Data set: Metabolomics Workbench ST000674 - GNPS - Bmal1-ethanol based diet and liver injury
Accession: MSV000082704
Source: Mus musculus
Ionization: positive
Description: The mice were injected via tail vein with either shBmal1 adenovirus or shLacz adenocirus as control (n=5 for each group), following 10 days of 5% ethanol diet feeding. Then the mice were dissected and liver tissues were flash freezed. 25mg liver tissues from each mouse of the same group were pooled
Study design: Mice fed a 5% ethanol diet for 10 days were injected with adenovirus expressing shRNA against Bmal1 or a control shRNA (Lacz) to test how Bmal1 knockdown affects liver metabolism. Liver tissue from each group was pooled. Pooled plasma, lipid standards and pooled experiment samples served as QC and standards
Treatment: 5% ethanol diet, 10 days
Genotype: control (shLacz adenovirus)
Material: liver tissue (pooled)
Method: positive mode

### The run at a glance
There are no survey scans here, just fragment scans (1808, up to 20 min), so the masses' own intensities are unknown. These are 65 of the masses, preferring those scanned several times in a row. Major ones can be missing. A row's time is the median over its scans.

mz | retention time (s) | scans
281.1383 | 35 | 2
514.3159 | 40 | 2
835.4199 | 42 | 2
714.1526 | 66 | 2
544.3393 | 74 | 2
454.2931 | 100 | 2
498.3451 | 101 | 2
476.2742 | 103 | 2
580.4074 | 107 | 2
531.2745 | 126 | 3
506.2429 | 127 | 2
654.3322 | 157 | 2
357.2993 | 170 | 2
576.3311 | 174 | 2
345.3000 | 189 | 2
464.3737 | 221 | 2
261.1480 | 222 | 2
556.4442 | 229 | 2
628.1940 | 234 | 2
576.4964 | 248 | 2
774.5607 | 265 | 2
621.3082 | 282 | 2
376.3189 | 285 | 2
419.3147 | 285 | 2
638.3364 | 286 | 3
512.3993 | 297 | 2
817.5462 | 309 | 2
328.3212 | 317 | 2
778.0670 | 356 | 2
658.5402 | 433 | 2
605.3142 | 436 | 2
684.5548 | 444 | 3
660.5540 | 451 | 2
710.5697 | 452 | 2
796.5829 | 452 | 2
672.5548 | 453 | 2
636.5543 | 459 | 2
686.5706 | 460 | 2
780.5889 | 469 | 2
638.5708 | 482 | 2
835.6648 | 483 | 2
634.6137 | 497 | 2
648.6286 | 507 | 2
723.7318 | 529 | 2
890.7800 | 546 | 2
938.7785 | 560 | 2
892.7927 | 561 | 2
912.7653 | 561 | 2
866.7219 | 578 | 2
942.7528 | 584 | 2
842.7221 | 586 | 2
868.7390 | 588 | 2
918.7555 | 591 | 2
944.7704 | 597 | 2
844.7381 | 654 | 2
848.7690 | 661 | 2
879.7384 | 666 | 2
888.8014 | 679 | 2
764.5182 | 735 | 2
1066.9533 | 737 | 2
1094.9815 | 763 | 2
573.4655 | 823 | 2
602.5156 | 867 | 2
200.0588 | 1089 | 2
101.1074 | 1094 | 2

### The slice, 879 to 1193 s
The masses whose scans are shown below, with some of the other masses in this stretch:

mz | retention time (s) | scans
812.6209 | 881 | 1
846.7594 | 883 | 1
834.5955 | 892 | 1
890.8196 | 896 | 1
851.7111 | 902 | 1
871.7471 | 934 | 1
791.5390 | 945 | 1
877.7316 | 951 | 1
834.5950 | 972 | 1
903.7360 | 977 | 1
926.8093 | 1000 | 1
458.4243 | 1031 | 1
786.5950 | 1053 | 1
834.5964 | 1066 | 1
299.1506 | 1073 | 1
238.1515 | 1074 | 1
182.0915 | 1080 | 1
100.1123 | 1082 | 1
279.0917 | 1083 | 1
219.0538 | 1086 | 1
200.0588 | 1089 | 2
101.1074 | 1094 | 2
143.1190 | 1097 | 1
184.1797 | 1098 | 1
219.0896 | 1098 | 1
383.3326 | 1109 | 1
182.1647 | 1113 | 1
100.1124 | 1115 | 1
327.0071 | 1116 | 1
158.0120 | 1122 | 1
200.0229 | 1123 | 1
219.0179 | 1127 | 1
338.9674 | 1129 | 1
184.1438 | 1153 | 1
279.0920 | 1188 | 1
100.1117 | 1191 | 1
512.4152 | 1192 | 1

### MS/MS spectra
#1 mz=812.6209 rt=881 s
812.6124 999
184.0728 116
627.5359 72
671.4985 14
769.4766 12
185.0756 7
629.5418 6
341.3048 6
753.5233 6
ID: A weak lead: PC 38:3, C46H86NO8P, [M+H]+.
Fragment ions: 184.0728 = C5H15NO4P+ | 341.3048 = C21H41O3+ | 627.5359 = C41H71O4+ | 671.4985 = C38H72O7P+ loss of C8H15NO | 812.6124 = C46H87NO8P+ (precursor)

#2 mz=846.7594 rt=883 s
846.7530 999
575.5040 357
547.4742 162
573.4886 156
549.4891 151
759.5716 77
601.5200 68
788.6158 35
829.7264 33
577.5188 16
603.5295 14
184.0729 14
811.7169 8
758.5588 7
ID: C53H100NO6+; most likely C53H96O6 as [M+NH4]+. No structure assigned.
Fragment ions: 547.4742 = C35H63O4+ | 549.4891 = C35H65O4+ | 573.4886 = C37H65O4+ | 575.5040 = C37H67O4+ | 577.5188 = C37H69O4+ | 601.5200 = C39H69O4+ | 829.7264 = C53H97O6+ loss of NH3 | 846.7530 = C53H100NO6+ (precursor)

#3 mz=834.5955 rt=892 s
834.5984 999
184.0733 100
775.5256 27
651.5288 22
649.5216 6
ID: C48H85NO8P+; most likely C48H84NO8P as [M+H]+. No structure assigned.
Fragment ions: 184.0733 = C5H15NO4P+ | 775.5256 = C45H76O8P+ loss of C3H9N | 834.5984 = C48H85NO8P+ (precursor)

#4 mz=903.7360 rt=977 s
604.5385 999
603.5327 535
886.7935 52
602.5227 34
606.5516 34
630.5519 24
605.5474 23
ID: Ion formula probably C57H100NaO6+.

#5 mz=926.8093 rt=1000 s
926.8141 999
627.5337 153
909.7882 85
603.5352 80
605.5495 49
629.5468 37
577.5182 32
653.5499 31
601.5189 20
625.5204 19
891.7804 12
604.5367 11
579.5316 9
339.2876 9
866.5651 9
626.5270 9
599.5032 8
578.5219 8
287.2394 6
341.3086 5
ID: C59H108NO6+; most likely C59H104O6 as [M+NH4]+. No structure assigned.
Fragment ions: 577.5182 = C37H69O4+ | 599.5032 = C39H67O4+ | 601.5189 = C39H69O4+ | 603.5352 = C39H71O4+ | 605.5495 = C39H73O4+ | 625.5204 = C41H69O4+ | 627.5337 = C41H71O4+ | 653.5499 = C43H73O4+ | 891.7804 = C59H103O5+ loss of H2O + NH3 | 909.7882 = C59H105O6+ loss of NH3 | 926.8141 = C59H108NO6+ (precursor)

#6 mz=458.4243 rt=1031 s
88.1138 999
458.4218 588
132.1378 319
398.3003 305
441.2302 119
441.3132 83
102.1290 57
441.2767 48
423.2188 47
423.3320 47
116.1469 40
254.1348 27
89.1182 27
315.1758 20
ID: Fragments with one fitting formula: 132.1378 C7H18NO+, 102.1290 C6H16N+. Formula: undetermined. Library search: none.

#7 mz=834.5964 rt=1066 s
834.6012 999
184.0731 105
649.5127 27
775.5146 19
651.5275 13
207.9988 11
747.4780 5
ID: phosphatidylcholine; PC 40:6; C48H84NO8P; [M+H]+.
Fragment ions: 184.0731 = C5H15NO4P+ | 834.6012 = C48H85NO8P+ (precursor)

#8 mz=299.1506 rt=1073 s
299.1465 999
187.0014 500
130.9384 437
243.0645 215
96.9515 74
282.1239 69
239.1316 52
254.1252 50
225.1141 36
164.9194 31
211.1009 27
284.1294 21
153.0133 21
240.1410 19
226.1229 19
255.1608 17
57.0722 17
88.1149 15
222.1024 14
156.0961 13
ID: Losses from the precursor: NH3 to 282.1239, C2H4O2 to 239.1316. Formula: undetermined. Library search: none.

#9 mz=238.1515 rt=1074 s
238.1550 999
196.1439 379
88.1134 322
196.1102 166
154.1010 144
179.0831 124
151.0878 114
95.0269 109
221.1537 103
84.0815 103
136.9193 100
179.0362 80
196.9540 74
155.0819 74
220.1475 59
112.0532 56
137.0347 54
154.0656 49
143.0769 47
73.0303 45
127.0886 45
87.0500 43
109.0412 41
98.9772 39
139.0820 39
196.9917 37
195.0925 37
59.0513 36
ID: Fragments with one fitting formula: 84.0815 C5H10N+. Often a marker: 84.0815 (lysine or pipecolate immonium); isomers are possible. Formula: undetermined. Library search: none.

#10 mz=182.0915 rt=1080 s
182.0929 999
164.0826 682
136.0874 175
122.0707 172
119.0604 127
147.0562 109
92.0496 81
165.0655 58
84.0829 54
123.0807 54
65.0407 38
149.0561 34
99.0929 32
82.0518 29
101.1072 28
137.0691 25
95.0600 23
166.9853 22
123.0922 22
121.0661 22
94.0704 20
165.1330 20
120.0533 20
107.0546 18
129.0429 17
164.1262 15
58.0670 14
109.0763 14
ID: C8H12N3O2+; most likely C8H11N3O2 as [M+H]+. No structure assigned.
Fragment ions: 92.0496 = C6H6N+ loss of C2H6N2O2 | 99.0929 = C5H11N2+ loss of C3HNO2 | 119.0604 = C7H7N2+ loss of CH5NO2 | 122.0707 = C6H8N3+ loss of C2H4O2 | 136.0874 = C7H10N3+ loss of CH2O2 | 147.0562 = C8H7N2O+ loss of H2O + NH3 | 164.0826 = C8H10N3O+ loss of H2O | 165.0655 = C8H9N2O2+ loss of NH3 | 182.0929 = C8H12N3O2+ (precursor)

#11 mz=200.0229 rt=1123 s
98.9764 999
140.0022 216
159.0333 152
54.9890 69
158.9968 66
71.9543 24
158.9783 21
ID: Likely calcium adduct ion: CaC6H10NO4+.

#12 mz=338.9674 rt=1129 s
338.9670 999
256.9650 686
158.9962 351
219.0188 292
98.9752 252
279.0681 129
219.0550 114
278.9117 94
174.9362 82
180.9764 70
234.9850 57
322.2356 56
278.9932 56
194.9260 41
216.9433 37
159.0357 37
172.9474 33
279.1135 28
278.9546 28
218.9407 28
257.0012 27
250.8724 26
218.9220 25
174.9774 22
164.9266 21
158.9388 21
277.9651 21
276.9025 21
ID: Likely inorganic or metal-containing ion. This scan alone may not settle the call.

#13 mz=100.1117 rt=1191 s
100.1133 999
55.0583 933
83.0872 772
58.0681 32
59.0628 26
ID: Ion formula probably C6H14N+. This scan alone may not settle the call.

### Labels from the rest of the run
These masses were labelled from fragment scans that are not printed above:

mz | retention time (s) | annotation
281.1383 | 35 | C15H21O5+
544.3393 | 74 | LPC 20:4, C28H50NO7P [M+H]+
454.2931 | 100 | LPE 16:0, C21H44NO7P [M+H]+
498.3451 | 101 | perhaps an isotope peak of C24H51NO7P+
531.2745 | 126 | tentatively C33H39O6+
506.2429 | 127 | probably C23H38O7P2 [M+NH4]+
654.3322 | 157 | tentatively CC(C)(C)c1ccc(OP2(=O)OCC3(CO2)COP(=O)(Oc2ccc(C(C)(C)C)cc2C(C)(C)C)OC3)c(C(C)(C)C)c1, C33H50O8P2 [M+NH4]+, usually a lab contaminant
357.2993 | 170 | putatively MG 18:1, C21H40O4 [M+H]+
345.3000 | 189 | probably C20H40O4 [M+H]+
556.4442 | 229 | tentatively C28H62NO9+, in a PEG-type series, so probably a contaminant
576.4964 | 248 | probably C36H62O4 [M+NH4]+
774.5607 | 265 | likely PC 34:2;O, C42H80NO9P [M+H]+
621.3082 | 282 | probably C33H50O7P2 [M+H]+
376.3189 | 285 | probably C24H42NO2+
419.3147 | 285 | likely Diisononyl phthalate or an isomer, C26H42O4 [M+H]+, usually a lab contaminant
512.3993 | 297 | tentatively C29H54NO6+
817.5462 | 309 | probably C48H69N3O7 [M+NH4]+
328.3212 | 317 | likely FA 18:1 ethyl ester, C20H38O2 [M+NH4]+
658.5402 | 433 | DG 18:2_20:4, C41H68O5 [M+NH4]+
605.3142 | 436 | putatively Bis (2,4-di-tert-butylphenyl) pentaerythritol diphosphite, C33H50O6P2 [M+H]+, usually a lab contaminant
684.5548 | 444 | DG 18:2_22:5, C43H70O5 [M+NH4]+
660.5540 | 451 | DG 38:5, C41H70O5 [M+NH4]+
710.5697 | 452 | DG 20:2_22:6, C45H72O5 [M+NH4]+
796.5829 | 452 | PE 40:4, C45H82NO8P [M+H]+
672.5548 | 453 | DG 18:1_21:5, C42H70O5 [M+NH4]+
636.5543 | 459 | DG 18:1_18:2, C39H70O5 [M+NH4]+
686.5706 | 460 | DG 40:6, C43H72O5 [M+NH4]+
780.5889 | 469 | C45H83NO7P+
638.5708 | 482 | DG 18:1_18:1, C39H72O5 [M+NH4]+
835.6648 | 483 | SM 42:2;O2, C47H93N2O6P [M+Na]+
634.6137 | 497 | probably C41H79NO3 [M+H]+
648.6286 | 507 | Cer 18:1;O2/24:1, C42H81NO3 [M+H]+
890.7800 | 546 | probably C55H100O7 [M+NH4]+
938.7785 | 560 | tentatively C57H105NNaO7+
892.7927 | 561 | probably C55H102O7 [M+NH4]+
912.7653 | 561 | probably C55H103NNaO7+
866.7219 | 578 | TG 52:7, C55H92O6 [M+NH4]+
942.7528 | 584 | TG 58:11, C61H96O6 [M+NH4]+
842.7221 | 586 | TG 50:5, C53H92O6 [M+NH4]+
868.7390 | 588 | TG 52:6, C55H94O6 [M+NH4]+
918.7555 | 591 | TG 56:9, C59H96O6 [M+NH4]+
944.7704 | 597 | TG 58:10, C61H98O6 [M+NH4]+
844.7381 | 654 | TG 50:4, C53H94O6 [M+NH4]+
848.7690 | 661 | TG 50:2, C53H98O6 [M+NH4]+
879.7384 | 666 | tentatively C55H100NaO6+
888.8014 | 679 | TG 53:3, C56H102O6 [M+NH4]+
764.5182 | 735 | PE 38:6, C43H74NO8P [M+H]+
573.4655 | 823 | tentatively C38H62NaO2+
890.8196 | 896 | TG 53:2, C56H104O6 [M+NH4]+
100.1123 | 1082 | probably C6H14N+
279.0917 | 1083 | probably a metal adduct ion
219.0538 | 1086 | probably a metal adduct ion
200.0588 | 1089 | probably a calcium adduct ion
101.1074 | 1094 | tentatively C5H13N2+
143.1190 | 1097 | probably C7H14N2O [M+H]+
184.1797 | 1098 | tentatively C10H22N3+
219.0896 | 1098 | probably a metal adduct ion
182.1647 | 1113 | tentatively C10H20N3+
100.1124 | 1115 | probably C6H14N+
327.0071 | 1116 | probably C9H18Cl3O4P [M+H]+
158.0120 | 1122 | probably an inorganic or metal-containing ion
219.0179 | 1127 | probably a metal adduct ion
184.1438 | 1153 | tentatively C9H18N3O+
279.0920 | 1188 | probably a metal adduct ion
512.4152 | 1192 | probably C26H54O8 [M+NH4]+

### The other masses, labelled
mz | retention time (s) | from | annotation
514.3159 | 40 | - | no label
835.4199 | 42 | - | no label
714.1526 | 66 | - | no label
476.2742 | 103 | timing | probably [M+Na]+ of the molecule that gives 454.2931 (LPE 16:0)
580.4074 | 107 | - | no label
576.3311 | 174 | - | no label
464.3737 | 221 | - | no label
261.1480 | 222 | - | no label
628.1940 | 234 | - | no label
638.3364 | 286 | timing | probably [M+NH4]+ of the molecule that gives 621.3082 (C33H50O7P2)
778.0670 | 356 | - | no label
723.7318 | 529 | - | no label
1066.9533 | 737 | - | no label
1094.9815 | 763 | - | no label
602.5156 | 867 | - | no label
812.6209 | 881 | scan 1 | tentatively PC 38:3, C46H86NO8P [M+H]+
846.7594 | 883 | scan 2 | probably C53H96O6 [M+NH4]+
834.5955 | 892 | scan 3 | probably C48H84NO8P [M+H]+
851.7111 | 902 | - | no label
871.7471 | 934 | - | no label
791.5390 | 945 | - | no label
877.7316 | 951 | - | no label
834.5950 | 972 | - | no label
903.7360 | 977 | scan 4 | tentatively C57H100NaO6+
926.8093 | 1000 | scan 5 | probably C59H104O6 [M+NH4]+
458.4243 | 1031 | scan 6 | no label
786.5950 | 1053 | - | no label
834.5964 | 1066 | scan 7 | PC 40:6, C48H84NO8P [M+H]+
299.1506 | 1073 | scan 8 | no label
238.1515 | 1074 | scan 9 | no label
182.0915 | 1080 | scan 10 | probably C8H11N3O2 [M+H]+
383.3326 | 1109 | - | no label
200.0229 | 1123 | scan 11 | probably a calcium adduct ion
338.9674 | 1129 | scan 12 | probably an inorganic or metal-containing ion
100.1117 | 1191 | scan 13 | tentatively C6H14N+

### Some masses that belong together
- At 100 s, 2 masses probably come from one molecule, LPE 16:0 (C21H44NO7P): 454.2931 [M+H]+ and 476.2742 [M+Na]+.
- At 282 s, 2 masses probably come from one molecule, C33H50O7P2: 621.3082 [M+H]+ and 638.3364 [M+NH4]+.